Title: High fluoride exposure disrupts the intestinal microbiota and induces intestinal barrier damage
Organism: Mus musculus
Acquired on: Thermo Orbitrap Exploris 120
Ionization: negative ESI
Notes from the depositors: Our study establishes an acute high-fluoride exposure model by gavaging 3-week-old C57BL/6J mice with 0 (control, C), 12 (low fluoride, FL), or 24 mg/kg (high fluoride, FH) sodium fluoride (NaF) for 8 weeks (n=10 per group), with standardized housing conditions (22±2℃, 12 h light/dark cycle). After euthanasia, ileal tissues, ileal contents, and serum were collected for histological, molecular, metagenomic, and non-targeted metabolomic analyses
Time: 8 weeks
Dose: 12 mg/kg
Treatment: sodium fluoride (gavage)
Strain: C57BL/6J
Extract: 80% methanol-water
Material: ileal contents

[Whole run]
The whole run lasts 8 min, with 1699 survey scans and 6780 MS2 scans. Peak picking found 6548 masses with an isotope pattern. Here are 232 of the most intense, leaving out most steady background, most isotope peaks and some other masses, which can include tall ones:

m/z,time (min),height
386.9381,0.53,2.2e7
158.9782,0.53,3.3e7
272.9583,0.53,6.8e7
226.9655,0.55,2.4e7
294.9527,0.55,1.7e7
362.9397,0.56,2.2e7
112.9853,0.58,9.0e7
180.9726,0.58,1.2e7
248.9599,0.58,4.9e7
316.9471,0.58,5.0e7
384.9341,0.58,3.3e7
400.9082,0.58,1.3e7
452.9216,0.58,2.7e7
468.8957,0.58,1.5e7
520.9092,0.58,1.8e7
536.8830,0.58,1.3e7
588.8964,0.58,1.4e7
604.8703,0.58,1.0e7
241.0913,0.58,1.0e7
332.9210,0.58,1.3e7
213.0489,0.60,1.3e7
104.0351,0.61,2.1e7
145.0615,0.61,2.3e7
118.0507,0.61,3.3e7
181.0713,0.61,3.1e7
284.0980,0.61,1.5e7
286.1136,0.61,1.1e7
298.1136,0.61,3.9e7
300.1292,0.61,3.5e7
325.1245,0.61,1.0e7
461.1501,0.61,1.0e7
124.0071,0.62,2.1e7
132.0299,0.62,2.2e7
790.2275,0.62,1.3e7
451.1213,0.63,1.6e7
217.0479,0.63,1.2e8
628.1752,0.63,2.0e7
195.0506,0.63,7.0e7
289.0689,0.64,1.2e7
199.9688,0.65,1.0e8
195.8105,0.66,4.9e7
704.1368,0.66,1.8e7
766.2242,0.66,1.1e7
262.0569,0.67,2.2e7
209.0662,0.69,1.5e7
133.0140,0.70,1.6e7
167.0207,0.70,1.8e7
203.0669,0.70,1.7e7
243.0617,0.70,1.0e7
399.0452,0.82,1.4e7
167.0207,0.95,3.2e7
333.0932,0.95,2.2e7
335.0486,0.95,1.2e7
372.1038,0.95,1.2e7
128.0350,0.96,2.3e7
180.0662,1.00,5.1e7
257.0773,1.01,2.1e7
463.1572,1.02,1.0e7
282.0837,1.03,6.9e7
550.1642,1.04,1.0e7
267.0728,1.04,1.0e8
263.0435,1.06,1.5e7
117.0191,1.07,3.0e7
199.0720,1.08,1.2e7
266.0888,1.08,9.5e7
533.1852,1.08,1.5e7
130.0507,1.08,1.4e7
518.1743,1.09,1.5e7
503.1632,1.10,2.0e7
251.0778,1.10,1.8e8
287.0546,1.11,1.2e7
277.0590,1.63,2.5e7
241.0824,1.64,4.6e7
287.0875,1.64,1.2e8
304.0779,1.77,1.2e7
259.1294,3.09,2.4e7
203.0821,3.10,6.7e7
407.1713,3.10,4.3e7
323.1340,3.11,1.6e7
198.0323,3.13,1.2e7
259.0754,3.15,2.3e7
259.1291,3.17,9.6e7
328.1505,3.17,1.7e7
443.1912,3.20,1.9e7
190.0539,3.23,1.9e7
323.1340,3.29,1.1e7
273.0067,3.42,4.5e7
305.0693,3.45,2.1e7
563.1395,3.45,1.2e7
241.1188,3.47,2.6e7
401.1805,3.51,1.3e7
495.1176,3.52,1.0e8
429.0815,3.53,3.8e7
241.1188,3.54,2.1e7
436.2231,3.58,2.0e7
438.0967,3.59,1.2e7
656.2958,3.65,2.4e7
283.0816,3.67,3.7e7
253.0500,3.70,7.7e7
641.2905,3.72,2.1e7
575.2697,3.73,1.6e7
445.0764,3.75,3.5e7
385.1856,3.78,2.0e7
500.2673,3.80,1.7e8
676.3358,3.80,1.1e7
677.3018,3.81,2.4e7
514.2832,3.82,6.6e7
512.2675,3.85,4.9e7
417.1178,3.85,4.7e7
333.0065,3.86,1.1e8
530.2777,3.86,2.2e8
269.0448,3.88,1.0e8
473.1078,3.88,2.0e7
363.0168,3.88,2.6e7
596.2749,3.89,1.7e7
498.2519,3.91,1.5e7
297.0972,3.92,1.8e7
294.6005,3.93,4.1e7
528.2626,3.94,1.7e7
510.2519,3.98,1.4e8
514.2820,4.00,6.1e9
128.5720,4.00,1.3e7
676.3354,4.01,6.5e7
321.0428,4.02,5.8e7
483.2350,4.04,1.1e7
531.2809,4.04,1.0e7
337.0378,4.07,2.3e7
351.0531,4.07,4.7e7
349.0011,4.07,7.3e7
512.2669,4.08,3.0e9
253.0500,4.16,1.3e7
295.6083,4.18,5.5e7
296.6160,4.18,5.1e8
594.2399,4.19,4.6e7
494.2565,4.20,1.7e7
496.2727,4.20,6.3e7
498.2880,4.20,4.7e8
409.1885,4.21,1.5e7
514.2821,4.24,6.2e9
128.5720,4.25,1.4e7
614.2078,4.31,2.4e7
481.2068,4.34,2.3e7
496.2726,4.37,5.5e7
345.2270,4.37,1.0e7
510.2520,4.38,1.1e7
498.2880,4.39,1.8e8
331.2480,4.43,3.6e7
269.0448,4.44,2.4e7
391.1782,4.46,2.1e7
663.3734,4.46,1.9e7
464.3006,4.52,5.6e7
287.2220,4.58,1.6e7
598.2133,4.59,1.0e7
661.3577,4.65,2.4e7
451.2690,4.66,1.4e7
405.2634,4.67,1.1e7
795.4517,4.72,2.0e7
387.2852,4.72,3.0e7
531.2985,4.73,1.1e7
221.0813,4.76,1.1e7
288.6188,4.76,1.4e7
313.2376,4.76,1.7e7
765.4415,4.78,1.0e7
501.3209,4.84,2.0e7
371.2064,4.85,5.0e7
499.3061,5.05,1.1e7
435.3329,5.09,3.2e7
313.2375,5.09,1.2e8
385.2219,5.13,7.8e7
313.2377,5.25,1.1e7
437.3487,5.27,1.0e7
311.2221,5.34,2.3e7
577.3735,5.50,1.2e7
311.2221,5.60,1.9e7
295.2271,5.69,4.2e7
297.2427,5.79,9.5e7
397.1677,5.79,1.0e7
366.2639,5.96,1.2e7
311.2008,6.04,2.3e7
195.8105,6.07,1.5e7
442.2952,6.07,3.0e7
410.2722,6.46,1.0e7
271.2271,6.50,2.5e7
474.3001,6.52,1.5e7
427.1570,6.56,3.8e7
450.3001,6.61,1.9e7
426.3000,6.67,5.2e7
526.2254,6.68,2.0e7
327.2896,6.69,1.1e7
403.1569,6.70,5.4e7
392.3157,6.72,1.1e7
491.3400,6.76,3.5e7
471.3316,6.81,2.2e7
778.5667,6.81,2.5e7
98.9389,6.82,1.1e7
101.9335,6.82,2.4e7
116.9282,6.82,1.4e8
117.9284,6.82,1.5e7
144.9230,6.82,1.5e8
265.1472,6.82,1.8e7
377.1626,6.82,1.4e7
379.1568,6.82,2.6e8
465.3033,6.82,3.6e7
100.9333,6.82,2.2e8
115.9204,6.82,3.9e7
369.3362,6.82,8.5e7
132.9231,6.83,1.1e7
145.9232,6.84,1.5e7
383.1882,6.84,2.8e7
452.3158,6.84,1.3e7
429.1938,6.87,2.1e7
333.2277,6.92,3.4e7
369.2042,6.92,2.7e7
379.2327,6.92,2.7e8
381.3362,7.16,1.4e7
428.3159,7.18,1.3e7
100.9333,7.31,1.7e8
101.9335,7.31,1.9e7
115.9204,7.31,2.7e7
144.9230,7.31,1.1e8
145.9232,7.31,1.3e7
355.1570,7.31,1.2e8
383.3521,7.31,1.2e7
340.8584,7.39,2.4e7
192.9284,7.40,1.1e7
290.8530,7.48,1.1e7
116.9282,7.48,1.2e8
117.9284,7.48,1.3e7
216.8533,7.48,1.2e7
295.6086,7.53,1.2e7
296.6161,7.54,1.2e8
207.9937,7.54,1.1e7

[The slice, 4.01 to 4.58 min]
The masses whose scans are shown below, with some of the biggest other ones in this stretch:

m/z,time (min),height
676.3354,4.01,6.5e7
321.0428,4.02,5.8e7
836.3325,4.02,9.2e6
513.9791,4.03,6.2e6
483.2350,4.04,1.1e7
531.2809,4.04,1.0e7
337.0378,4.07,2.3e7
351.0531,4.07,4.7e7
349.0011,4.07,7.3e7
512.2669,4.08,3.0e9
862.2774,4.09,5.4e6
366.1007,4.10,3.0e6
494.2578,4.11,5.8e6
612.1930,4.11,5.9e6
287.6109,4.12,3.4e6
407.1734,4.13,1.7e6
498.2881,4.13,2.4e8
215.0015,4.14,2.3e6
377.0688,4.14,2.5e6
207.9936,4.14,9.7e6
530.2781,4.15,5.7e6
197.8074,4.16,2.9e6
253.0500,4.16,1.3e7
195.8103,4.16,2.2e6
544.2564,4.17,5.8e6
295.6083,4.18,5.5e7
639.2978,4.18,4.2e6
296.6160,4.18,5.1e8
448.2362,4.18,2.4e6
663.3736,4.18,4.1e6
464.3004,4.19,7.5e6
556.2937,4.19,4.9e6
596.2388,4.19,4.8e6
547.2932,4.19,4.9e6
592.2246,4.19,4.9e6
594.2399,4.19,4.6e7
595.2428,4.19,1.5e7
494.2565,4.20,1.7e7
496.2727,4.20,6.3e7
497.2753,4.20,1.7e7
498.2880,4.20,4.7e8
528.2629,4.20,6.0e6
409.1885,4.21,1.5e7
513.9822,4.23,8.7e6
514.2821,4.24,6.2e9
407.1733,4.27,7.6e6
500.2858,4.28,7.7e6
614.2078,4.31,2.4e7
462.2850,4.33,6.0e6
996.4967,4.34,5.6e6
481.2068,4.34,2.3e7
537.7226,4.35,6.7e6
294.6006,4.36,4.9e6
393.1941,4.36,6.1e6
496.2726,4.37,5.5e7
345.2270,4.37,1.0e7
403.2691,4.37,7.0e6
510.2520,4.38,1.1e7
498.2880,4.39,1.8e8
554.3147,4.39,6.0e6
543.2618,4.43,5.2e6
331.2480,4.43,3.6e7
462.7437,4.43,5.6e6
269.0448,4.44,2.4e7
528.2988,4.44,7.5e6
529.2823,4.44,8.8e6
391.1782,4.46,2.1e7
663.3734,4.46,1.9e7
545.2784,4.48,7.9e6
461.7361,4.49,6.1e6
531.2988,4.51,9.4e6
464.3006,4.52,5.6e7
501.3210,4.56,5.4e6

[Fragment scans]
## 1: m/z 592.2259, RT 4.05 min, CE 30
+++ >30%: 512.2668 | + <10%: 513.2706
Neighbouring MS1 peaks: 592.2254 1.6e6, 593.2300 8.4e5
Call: Ion C26H42NO10S2-, likely [M-H]- of C26H43NO10S2; structure open. Estimated probability 0.71. Class: Steroids and steroid derivatives.
Chance of each structure for C26H43NO10S2 [M-H]-:
  Taurocholenate sulfate, CC(C=CC(=O)NCCS(=O)(=O)O)C1CCC2C3C(O)CC4CC(OS(=O)(=O)O)CCC4(C)C3CC(O)C12C: 19%
  something else: 81%
Peak assignments:
  512.2668: C26H42NO7S- (SO3 lost)

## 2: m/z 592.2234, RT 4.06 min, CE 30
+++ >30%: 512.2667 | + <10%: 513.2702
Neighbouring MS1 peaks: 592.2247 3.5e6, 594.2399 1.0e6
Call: Ion C26H42NO10S2-, likely [M-H]- of C26H43NO10S2; structure open. Estimated probability 0.71. Class: Steroids and steroid derivatives.
Chance of each structure for C26H43NO10S2 [M-H]-:
  Taurocholenate sulfate, CC(C=CC(=O)NCCS(=O)(=O)O)C1CCC2C3C(O)CC4CC(OS(=O)(=O)O)CCC4(C)C3CC(O)C12C: 19%
  something else: 81%
Peak assignments:
  512.2667: C26H42NO7S- (SO3 lost)

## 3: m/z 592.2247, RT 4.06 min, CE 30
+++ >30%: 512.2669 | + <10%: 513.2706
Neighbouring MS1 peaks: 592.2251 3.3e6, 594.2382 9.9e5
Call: Ion C26H42NO10S2-, likely [M-H]- of C26H43NO10S2; structure open. Estimated probability 0.71. Class: Steroids and steroid derivatives.
Chance of each structure for C26H43NO10S2 [M-H]-:
  Taurocholenate sulfate, CC(C=CC(=O)NCCS(=O)(=O)O)C1CCC2C3C(O)CC4CC(OS(=O)(=O)O)CCC4(C)C3CC(O)C12C: 19%
  something else: 81%
Peak assignments:
  512.2669: C26H42NO7S- (SO3 lost)

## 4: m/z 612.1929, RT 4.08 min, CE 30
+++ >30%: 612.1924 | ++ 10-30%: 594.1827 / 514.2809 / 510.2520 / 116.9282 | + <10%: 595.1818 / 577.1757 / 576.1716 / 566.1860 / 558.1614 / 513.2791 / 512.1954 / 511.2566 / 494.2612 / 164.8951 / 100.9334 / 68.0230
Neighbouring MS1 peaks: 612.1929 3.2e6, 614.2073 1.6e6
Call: Precursor loses H2O to 594.1827, 2 H2O to 576.1716.

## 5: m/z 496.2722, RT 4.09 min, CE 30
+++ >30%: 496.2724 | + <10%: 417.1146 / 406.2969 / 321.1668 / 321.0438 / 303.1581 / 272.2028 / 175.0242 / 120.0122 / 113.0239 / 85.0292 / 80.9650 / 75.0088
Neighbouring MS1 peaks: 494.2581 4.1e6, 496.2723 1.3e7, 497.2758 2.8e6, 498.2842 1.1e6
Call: Ion formula probably C26H42NO6S-. This ion alone may not settle the call. Estimated probability 0.54.
Peak assignments:
  496.2724: precursor
  175.0242: C6H7O6-
  120.0122: C3H6NO2S-
  113.0239: C5H5O3-
  85.0292: C4H5O2-
  80.9650: HO3S-
  75.0088: C2H3O3-

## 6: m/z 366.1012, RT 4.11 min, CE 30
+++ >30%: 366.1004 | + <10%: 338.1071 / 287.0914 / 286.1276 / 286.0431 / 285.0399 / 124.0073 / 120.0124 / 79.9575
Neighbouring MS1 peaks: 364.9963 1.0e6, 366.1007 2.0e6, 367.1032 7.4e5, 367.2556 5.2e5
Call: Tentative formulas, best first: C17H18ClFN3O3- 0.29. Precursor loses CO to 338.1071.

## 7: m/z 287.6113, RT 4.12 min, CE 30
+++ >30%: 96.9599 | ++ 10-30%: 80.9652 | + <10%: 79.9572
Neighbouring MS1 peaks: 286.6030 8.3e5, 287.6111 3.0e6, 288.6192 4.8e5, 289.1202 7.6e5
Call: Likely multiply charged ion. This ion alone may not settle the call. Estimated probability 0.90.

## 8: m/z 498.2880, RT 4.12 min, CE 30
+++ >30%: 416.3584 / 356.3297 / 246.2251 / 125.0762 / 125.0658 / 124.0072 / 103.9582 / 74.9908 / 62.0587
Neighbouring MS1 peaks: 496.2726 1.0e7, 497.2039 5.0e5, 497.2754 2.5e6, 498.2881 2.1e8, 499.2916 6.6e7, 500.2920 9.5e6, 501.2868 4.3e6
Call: Ion formula probably C26H44NO6S-. This scan alone may not settle the call. Much of the strong signal is not assigned to this ion.

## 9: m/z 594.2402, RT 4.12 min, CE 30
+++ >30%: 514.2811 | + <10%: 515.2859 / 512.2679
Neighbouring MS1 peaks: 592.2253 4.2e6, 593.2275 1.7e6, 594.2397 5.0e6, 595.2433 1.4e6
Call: Ion C26H44NO10S2-, likely [M-H]- of C26H45NO10S2; structure open.

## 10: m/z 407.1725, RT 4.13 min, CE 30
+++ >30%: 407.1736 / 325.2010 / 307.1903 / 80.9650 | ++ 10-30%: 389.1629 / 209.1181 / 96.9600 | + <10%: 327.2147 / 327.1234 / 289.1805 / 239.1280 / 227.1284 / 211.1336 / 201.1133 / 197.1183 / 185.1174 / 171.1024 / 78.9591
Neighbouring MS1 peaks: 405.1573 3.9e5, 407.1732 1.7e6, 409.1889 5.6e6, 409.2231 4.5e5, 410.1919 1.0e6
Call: Ion C18H31O8S-, likely [M-H]- of C18H32O8S; structure open. Estimated probability 0.84.
Peak assignments:
  407.1736: precursor
  389.1629: C18H29O7S- (H2O lost)
  325.2010: C18H29O5- (H2O3S lost)
  307.1903: C18H27O4-
  239.1280: C13H19O4-
  227.1284: C12H19O4-
  211.1336: C12H19O3-
  209.1181: C12H17O3-
  201.1133: C10H17O4-
  197.1183: C11H17O3-
  185.1174: C10H17O3-
  171.1024: C9H15O3-
  96.9600: HO4S-
  80.9650: HO3S-

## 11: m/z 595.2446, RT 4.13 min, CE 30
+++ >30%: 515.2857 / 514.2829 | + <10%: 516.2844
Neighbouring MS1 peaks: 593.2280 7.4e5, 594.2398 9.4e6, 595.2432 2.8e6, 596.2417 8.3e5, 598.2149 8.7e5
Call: Ion C26H44NO10S2-, likely [M-H]- of C26H45NO10S2; structure open. Estimated probability 0.83. Class: Steroids and steroid derivatives. What was isolated is the M+1 isotope of that ion.

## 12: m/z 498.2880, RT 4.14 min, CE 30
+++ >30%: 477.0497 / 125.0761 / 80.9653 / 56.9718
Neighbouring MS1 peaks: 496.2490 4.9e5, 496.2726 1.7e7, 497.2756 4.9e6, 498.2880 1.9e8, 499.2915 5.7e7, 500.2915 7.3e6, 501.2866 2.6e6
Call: Ion formula probably C26H44NO6S-. Much of the strong signal is not assigned to this ion.

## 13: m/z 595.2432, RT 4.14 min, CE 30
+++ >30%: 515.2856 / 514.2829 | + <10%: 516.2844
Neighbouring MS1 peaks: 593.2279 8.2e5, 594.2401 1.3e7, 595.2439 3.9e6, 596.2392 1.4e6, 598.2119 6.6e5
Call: Ion C26H44NO10S2-, likely [M-H]- of C26H45NO10S2; structure open. Estimated probability 0.83. Class: Steroids and steroid derivatives. What was isolated is the M+1 isotope of that ion.

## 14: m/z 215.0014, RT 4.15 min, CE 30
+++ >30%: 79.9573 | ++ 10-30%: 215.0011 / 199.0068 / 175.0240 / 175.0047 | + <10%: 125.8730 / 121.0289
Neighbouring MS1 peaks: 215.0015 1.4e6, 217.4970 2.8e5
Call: Ion C8H7O5S-, likely [M-H]- of C8H8O5S; structure open. Estimated probability 0.94.
Peak assignments:
  215.0011: precursor
  121.0289: C7H5O2- (CH2O3S lost)

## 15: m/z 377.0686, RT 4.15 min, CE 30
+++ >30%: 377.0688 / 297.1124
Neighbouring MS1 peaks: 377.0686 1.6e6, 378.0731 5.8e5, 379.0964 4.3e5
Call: Ion C18H17O7S-, likely [M-H]- of C18H18O7S; structure open. Estimated probability 0.89.
Peak assignments:
  377.0688: precursor
  297.1124: C18H17O4- (SO3 lost)

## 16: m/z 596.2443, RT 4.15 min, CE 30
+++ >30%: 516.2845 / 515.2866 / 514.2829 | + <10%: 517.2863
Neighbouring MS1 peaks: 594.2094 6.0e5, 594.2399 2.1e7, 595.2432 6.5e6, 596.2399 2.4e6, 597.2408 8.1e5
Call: Ion formula probably C26H44NO10S2-. What was isolated is the M+2 isotope of that ion.

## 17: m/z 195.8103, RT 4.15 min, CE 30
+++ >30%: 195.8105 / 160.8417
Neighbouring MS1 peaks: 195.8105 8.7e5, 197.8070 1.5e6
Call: Likely inorganic or metal-containing ion. This scan alone may not settle the call. Estimated probability 0.77.

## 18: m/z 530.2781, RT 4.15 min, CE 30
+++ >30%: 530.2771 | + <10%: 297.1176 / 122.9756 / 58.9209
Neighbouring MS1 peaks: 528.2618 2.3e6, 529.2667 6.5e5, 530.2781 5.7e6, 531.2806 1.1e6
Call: Ion formula probably C26H44NO8S-. This scan alone may not settle the call.

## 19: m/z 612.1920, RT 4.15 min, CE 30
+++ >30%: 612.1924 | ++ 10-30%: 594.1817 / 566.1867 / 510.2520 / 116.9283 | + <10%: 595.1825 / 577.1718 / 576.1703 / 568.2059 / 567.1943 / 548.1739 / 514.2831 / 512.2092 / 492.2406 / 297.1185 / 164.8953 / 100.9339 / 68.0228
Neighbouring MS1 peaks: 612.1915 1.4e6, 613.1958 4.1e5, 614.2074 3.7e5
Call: Precursor loses H2O to 594.1817, 2 H2O to 576.1703, CH2O2 to 566.1867.

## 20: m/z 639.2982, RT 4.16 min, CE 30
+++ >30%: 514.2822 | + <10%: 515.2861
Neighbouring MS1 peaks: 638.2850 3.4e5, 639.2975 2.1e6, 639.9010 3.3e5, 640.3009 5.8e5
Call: Tentative formulas, best first: C38H44N2O5P- 0.12.

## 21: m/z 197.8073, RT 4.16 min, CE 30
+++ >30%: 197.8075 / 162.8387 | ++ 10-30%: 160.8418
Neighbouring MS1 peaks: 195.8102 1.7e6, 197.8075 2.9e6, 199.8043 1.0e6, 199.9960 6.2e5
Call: Likely inorganic or metal-containing ion. This scan alone may not settle the call. Estimated probability 0.78.

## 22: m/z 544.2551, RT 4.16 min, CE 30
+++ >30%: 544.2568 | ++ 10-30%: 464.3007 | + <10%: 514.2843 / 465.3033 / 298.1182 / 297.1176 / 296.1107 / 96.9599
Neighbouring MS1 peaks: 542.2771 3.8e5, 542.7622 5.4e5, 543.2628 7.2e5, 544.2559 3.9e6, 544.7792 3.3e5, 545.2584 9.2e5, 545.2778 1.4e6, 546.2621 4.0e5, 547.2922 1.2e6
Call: Ion C26H42NO9S-, likely [M-H]- of C26H43NO9S; structure open. Estimated probability 0.99. Class: Steroids and steroid derivatives.
Peak assignments:
  544.2568: precursor
  464.3007: C26H42NO6- (SO3 lost)
  297.1176: C11H21O9-
  96.9599: HO4S-

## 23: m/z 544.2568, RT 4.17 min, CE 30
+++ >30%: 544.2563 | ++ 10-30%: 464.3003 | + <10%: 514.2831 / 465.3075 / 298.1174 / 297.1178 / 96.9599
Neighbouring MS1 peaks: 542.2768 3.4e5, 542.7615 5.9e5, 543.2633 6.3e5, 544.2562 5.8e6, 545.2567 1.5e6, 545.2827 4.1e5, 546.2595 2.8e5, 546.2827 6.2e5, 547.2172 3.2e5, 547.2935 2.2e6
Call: Ion C26H42NO9S-, likely [M-H]- of C26H43NO9S; structure open. Estimated probability 0.99. Class: Steroids and steroid derivatives.
Peak assignments:
  544.2563: precursor
  464.3003: C26H42NO6- (SO3 lost)
  297.1178: C11H21O9-
  96.9599: HO4S-

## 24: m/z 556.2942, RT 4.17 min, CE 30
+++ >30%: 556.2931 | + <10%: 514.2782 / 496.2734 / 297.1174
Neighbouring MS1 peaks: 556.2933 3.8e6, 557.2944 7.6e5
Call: Ion formula probably C28H46NO8S-. This scan alone may not settle the call.

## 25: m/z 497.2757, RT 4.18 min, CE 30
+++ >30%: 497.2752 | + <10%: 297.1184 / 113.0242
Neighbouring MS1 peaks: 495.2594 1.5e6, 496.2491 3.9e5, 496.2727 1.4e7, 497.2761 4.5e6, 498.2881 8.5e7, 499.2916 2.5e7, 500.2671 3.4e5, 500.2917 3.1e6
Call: Ion formula probably C26H41O9-. This ion alone may not settle the call. Estimated probability 0.81.
Peak assignments:
  497.2752: precursor
  297.1184: C11H21O9-
  113.0242: C5H5O3-

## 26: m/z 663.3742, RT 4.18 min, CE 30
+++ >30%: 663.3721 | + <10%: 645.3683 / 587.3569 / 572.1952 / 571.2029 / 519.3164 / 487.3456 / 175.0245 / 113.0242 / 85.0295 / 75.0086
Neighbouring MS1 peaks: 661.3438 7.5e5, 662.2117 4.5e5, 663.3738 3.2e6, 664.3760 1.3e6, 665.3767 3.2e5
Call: Ion formula C36H55O11-; adduct and structure open. Estimated probability 1.00. Class: Prenol lipids.
Peak assignments:
  663.3721: precursor
  587.3569: C34H51O8- (C2H4O3 lost)
  519.3164: C26H47O10-
  175.0245: C6H7O6-
  113.0242: C5H5O3-
  85.0295: C4H5O2-
  75.0086: C2H3O3-

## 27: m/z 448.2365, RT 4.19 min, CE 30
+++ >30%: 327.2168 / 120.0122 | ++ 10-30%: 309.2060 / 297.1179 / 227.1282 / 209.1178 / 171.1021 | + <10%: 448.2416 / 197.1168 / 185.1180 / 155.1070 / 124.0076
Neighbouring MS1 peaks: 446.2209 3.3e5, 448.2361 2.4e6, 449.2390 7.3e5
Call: Ion formula C21H38NO7S-; adduct and structure open. Estimated probability 1.00.
Peak assignments:
  448.2416: precursor
  327.2168: C18H31O5-
  309.2060: C18H29O4-
  227.1282: C12H19O4-
  209.1178: C12H17O3-
  185.1180: C10H17O3-
  171.1021: C9H15O3-
  155.1070: C9H15O2-
  120.0122: C3H6NO2S-

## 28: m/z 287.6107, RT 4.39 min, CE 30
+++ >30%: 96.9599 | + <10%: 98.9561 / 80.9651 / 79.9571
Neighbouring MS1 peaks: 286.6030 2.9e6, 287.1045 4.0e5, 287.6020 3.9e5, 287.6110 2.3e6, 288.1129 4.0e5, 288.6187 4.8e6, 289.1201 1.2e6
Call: Likely inorganic or metal-containing ion. Estimated probability 0.80.

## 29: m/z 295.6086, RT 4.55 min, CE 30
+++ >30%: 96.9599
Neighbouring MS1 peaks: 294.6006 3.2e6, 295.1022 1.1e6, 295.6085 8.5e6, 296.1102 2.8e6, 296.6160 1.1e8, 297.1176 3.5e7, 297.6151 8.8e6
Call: Likely inorganic or metal-containing ion. Estimated probability 0.80.

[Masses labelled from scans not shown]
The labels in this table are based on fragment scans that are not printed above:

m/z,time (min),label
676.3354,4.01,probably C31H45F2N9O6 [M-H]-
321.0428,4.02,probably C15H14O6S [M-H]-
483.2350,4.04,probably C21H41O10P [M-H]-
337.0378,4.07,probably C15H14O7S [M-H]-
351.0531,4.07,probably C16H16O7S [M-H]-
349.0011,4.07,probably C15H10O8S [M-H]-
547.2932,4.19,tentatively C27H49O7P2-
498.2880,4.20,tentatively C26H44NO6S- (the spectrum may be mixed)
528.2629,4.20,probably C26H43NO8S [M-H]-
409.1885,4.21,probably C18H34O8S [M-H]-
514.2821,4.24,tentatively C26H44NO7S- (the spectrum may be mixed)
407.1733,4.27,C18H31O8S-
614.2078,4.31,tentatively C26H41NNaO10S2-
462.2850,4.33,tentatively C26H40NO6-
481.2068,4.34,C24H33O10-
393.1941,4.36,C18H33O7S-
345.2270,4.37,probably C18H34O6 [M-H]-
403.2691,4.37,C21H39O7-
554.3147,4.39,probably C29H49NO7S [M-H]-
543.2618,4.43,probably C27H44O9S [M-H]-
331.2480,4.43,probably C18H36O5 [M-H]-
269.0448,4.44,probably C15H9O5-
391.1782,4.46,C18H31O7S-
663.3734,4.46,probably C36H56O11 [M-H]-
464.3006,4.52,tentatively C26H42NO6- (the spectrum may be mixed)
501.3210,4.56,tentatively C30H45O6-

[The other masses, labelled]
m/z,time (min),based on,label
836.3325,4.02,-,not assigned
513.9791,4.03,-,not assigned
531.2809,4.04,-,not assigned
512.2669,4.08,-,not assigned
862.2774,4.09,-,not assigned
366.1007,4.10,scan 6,not assigned
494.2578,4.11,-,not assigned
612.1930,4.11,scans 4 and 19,not assigned
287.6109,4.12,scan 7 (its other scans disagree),probably a multiply charged ion
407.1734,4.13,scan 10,probably C18H32O8S [M-H]-
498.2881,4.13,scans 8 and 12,tentatively C26H44NO6S- (the spectrum may be mixed)
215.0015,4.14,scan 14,probably C8H8O5S [M-H]-
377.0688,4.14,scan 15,probably C18H18O7S [M-H]-
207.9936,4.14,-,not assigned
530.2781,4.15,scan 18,tentatively C26H44NO8S-
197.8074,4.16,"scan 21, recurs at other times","probably an inorganic or metal-containing ion (perhaps background, or a peak's tail)"
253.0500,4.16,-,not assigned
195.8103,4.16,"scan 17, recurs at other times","probably an inorganic or metal-containing ion (perhaps background, or a peak's tail)"
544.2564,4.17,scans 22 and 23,probably C26H43NO9S [M-H]-
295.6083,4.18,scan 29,probably an inorganic or metal-containing ion
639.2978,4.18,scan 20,not assigned
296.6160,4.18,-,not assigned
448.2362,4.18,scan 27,C21H38NO7S-
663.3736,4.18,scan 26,C36H55O11-
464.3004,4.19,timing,probably an in-source fragment of the molecule that gives 544.2564 (C26H43NO9S)
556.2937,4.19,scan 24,tentatively C28H46NO8S-
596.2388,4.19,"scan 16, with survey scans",probably an isotope peak of 594.2399
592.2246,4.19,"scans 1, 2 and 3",probably C26H43NO10S2 [M-H]-
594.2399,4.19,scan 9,probably C26H45NO10S2 [M-H]-
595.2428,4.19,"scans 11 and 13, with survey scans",probably an isotope peak of 594.2399
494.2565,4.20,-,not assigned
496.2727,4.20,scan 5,tentatively C26H42NO6S-
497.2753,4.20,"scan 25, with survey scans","probably an isotope peak of 496.2727, and not the ion that its scan alone suggests"
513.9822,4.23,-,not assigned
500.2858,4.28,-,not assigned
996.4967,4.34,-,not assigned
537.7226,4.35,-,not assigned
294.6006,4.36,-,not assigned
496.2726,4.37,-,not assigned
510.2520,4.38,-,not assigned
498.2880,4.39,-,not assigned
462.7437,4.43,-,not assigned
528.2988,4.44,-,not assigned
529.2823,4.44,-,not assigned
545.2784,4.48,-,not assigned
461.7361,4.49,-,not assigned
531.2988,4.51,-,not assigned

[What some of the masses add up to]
- At 4.17 min, 2 masses probably come from one molecule, C26H43NO9S: 544.2564 [M-H]- and 464.3004 fragment.